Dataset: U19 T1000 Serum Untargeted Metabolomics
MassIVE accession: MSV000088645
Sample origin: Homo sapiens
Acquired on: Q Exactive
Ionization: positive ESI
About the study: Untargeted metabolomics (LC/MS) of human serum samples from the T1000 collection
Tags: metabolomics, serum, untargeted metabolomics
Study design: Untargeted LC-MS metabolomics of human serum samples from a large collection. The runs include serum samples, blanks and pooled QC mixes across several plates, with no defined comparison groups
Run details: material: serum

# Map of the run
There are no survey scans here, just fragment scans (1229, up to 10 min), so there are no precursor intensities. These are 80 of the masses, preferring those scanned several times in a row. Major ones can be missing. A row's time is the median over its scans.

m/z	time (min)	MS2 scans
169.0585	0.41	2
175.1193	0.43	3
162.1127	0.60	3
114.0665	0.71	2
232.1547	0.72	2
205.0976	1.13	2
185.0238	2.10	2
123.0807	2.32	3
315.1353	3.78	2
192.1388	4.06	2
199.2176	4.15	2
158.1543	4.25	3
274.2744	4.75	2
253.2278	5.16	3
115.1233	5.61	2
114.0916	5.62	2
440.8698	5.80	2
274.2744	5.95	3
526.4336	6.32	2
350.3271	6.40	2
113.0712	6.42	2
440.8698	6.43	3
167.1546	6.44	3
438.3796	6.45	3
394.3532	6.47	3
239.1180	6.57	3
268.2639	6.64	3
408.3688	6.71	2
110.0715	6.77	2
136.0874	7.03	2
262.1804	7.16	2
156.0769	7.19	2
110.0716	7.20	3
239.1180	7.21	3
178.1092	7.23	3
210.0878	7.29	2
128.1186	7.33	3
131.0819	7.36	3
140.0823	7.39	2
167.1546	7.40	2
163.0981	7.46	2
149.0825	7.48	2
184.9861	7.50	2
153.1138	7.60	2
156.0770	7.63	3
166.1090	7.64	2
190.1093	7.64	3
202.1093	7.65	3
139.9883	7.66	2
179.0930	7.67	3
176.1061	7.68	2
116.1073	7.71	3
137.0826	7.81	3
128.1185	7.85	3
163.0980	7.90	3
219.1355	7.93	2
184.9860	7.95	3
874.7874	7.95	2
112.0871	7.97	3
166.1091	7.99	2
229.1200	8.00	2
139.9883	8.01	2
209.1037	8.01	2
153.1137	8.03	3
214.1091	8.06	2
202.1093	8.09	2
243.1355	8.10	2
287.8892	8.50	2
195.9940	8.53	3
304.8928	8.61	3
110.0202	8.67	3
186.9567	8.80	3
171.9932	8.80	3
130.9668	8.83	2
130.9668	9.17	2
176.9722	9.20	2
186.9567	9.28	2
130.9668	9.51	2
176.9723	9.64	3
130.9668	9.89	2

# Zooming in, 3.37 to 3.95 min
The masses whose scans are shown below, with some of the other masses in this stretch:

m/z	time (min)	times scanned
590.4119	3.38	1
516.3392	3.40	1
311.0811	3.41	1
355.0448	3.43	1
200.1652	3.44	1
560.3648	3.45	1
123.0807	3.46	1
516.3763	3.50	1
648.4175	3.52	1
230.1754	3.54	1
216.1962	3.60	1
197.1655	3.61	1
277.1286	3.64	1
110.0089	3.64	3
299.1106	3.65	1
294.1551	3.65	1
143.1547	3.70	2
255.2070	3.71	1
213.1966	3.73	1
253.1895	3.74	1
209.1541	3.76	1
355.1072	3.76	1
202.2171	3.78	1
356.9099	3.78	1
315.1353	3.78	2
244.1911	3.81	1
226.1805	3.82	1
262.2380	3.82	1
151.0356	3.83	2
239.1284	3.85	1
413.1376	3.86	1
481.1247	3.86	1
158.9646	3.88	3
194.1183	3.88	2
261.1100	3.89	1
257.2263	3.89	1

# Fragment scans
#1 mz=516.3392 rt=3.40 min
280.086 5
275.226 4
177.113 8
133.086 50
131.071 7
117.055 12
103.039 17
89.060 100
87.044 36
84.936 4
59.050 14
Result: Best ion formula, uncertain: C23H50NO11+.
Peaks:
- 177.113: C8H17O4+
- 133.086: C6H13O3+
- 131.071: C6H11O3+
- 117.055: C5H9O3+
- 103.039: C4H7O3+
- 89.060: C4H9O2+
- 87.044: C4H7O2+
- 59.050: C3H7O+
Candidates for C23H46O11 [M+NH4]+, with the chance of each:
- C=CCOCCOCCOCCOCCOCCOCCOCCOCCOCCOCCO 15%
- C=C(C)OCCOCCOCCOCCOCCOCCOCCOCCOCCOCCO (in silico) 7%
- not listed 78%

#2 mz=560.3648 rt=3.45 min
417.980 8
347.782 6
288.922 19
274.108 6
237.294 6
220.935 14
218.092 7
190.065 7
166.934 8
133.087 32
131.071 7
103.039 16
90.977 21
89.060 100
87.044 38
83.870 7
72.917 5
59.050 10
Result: Best ion formula, uncertain: C25H54NO12+.
Peaks:
- 274.108: C15H16NO4+
- 190.065: C14H8N+
- 133.087: C6H13O3+
- 131.071: C6H11O3+
- 103.039: C4H7O3+
- 89.060: C4H9O2+
- 87.044: C4H7O2+
- 59.050: C3H7O+

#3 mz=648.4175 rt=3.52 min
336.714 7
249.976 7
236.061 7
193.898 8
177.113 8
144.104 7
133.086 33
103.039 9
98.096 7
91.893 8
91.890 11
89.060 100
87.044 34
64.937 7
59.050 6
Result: Likely formula C29H58O14 ([M+NH4]+, ion C29H62NO14+).
Peaks:
- 177.113: C8H17O4+
- 133.086: C6H13O3+
- 103.039: C4H7O3+
- 89.060: C4H9O2+
- 87.044: C4H7O2+
- 59.050: C3H7O+
Candidates for C29H58O14 [M+NH4]+, with the chance of each:
- COC(=O)CCOCCOCCOCCOCCOCCOCCOCCOCCOCCOCCOCCOC(C)C 24%
- C=CCOCCOCCOCCOCCOCCOCCOCCOCCOCCOCCOCCOCCOCCO 20%
- CC(C)(C)OC(=O)CCOCCOCCOCCOCCOCCOCCOCCOCCOCCOCCOCCO 7%
- not listed 49%

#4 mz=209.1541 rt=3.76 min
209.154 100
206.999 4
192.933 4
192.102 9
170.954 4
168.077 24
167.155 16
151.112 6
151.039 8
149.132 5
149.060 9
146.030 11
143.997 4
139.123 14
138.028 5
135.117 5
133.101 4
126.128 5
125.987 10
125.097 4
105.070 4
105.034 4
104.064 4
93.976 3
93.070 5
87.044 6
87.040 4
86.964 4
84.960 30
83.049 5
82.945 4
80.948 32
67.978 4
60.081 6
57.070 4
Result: Best ion formula, uncertain: C13H21O2+. This scan alone may not settle the call. Some main peaks are unassigned, so the spectrum may be mixed.

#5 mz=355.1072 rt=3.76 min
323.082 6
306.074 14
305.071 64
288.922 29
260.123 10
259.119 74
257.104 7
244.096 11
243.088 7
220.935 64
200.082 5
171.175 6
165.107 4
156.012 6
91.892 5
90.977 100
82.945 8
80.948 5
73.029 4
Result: Ion formula C14H19N4O5S+; adduct and structure open. This scan alone may not settle the call. Some main peaks are unassigned, so the spectrum may be mixed.

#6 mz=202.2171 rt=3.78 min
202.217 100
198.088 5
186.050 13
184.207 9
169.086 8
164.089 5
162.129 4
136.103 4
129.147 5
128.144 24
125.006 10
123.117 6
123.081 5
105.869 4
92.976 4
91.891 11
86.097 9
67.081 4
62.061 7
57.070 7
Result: Likely formula C12H27NO ([M+H]+, ion C12H28NO+).

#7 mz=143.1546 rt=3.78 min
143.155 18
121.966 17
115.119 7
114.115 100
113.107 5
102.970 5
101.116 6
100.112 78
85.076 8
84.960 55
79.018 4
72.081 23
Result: Likely formula C8H18N2 ([M+H]+, ion C8H19N2+).
Peaks:
- 143.155: C8H19N2+ precursor
- 113.107: C6H13N2+
- 100.112: C6H14N+
- 85.076: C4H9N2+
- 72.081: C4H10N+

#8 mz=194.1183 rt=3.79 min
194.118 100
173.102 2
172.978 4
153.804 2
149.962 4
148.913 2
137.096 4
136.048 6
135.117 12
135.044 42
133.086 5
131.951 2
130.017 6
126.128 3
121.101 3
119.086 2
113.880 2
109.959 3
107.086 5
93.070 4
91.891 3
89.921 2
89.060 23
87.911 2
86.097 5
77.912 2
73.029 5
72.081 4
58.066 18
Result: Best ion formula, uncertain: C11H16NO2+.
Peaks:
- 194.118: C11H16NO2+ precursor
- 137.096: C9H13O+
- 135.117: C10H15+
- 135.044: C8H7O2+
- 121.101: C9H13+
- 119.086: C9H11+
- 107.086: C8H11+
- 93.070: C7H9+
- 86.097: C5H12N+
- 73.029: C3H5O2+
- 72.081: C4H10N+
- 58.066: C3H8N+
Candidates for C11H16NO2 [M]+, with the chance of each:
- (3-carboxyphenyl)methyl-trimethylazanium, C[N+](C)(C)Cc1cccc(C(=O)O)c1 37%
- (4-carboxyphenyl)methyl-trimethylazanium, C[N+](C)(C)Cc1ccc(C(=O)O)cc1 5%
- not listed 58%

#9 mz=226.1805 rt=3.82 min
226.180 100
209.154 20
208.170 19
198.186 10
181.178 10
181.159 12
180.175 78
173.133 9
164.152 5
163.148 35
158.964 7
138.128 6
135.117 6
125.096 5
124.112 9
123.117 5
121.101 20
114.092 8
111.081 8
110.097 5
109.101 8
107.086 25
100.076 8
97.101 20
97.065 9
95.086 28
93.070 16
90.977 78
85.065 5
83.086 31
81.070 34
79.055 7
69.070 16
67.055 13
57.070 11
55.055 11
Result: Best ion formula, uncertain: C13H24NO2+.
Peaks:
- 226.180: C13H24NO2+ precursor
- 209.154: C13H21O2+
- 208.170: C13H22NO+
- 198.186: C12H24NO+
- 181.159: C12H21O+
- 180.175: C12H22N+
- 173.133: C13H17+
- 163.148: C12H19+
- 138.128: C9H16N+
- 135.117: C10H15+
- 125.096: C8H13O+
- 124.112: C8H14N+
- 123.117: C9H15+
- 121.101: C9H13+
- 114.092: C6H12NO+
- 111.081: C7H11O+
- 110.097: C7H12N+
- 109.101: C8H13+
- 107.086: C8H11+
- 100.076: C5H10NO+
- 97.101: C7H13+
- 97.065: C6H9O+
- 95.086: C7H11+
- 93.070: C7H9+
- 85.065: C5H9O+
- 83.086: C6H11+
- 81.070: C6H9+
- 79.055: C6H7+
- 69.070: C5H9+
- 67.055: C5H7+
- 57.070: C4H9+
- 55.055: C4H7+

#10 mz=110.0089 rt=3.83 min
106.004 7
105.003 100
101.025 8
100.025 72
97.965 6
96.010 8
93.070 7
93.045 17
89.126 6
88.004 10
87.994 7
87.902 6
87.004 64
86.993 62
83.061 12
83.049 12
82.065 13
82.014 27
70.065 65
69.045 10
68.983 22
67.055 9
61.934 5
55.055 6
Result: Probably not a sample metabolite as such: magnesium adduct ion, MgC3H4NO2+.

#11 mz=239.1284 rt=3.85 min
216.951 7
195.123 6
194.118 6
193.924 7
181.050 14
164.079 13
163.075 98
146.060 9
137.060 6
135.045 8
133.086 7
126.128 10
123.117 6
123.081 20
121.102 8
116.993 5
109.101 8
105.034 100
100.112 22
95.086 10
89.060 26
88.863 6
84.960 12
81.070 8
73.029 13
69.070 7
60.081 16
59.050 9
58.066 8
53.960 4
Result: Likely formula C13H18O4 ([M+H]+, ion C13H19O4+). Class: Benzene and substituted derivatives.
Peaks:
- 181.050: C9H9O4+
- 163.075: C10H11O2+
- 137.060: C8H9O2+
- 135.045: C8H7O2+
- 133.086: C6H13O3+
- 123.117: C9H15+
- 123.081: C8H11O+
- 121.102: C9H13+
- 109.101: C8H13+
- 105.034: C7H5O+
- 95.086: C7H11+
- 89.060: C4H9O2+
- 81.070: C6H9+
- 73.029: C3H5O2+
- 69.070: C5H9+
- 59.050: C3H7O+
Candidates for C13H18O4 [M+H]+, with the chance of each:
- 1-(2-hydroxypropoxy)propan-2-yl benzoate, CC(O)COCC(C)OC(=O)c1ccccc1 14%
- 2-(2-hydroxypropoxy)propyl benzoate, CC(O)COC(C)COC(=O)c1ccccc1 3%
- 1-(1-hydroxypropan-2-yloxy)propan-2-yl benzoate, CC(CO)OCC(C)OC(=O)c1ccccc1 3%
- not listed 80%

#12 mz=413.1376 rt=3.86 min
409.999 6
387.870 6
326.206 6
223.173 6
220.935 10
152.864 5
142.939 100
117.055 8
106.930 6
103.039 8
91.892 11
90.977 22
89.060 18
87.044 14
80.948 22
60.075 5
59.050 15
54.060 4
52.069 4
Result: By mass alone: 117.055 C5H9O3+, 103.039 C4H7O3+, 89.060 C4H9O2+, 87.044 C4H7O2+, 59.050 C3H7O+.

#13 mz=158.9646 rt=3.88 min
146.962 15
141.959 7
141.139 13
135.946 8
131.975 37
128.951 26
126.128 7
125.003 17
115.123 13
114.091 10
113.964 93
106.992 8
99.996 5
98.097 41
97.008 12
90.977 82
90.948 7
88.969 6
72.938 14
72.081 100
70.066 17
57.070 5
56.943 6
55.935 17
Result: Likely salt cluster ion. This scan alone may not settle the call.

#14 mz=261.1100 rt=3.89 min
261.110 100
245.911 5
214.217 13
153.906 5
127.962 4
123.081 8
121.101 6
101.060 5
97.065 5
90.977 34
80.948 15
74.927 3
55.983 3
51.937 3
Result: Comes out with scan 11, and the two masses fit one molecule, C13H18O4, as [M+H]+ there and [M+Na]+ here. The ion is then C13H18NaO4+.

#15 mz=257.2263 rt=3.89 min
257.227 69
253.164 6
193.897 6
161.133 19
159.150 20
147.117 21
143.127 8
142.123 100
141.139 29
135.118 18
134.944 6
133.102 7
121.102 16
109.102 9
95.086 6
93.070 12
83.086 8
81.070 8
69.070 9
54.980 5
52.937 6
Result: Best ion formula, uncertain: C19H29+.

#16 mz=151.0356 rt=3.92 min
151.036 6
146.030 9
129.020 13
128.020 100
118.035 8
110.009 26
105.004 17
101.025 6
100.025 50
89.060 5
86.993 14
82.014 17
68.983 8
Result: Probably not a sample metabolite as such: magnesium adduct ion, MgC5H7N2O2+.

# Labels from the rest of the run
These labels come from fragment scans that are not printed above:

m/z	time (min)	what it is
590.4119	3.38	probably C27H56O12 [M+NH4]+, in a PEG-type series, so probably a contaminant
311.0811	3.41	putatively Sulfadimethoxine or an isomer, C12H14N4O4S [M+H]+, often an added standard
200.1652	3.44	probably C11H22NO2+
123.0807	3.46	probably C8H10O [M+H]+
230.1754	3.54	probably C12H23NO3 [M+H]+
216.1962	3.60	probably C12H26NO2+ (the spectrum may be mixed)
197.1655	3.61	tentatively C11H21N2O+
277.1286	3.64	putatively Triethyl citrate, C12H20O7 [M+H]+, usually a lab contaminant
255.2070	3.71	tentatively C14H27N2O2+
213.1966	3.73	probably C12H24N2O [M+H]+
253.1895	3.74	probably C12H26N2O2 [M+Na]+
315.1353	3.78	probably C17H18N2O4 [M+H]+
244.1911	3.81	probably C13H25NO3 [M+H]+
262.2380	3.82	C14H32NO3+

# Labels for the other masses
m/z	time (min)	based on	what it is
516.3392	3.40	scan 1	tentatively C23H50NO11+
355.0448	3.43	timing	probably [M+2Na-H]+ of the molecule that gives 311.0811 (putatively Sulfadimethoxine or an isomer), often an added standard
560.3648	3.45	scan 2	tentatively C25H54NO12+
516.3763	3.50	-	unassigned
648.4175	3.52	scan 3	probably C29H58O14 [M+NH4]+
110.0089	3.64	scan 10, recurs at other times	probably a magnesium adduct ion (perhaps background, or a peak's tail)
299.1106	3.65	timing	probably [M+Na]+ of the molecule that gives 277.1286 (putatively Triethyl citrate), usually a lab contaminant
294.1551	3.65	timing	probably [M+NH4]+ of the molecule that gives 277.1286 (putatively Triethyl citrate), usually a lab contaminant
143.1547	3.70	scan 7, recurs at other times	probably C8H18N2 [M+H]+ (perhaps background, or a peak's tail)
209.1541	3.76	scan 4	tentatively C13H21O2+ (the spectrum may be mixed)
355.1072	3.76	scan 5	probably C14H19N4O5S+ (the spectrum may be mixed)
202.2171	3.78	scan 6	probably C12H27NO [M+H]+
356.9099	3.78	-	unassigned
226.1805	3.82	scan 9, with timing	probably [M+H-H2O]+ of the molecule that gives 244.1911 (C13H25NO3)
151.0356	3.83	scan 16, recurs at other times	probably a magnesium adduct ion (perhaps background, or a peak's tail)
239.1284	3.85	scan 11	probably C13H18O4 [M+H]+
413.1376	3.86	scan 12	unassigned
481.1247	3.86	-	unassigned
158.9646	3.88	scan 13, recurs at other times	probably a salt cluster ion (perhaps background, or a peak's tail)
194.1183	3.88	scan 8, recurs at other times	tentatively C11H16NO2+ (perhaps background, or a peak's tail)
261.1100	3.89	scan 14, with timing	probably [M+Na]+ of the molecule that gives 239.1284 (C13H18O4)
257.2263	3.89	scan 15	tentatively C19H29+

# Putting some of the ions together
- At 3.41 min, 2 masses probably come from one molecule, putatively Sulfadimethoxine or an isomer (C12H14N4O4S), often an added standard: 311.0811 [M+H]+ and 355.0448 [M+2Na-H]+.
- At 3.64 min, 3 masses probably come from one molecule, putatively Triethyl citrate (C12H20O7), usually a lab contaminant: 277.1286 [M+H]+, 299.1106 [M+Na]+ and 294.1551 [M+NH4]+.
- At 3.81 min, 2 masses probably come from one molecule, C13H25NO3: 244.1911 [M+H]+ and 226.1805 [M+H-H2O]+.
- At 3.85 min, 2 masses probably come from one molecule, C13H18O4: 239.1284 [M+H]+ and 261.1100 [M+Na]+.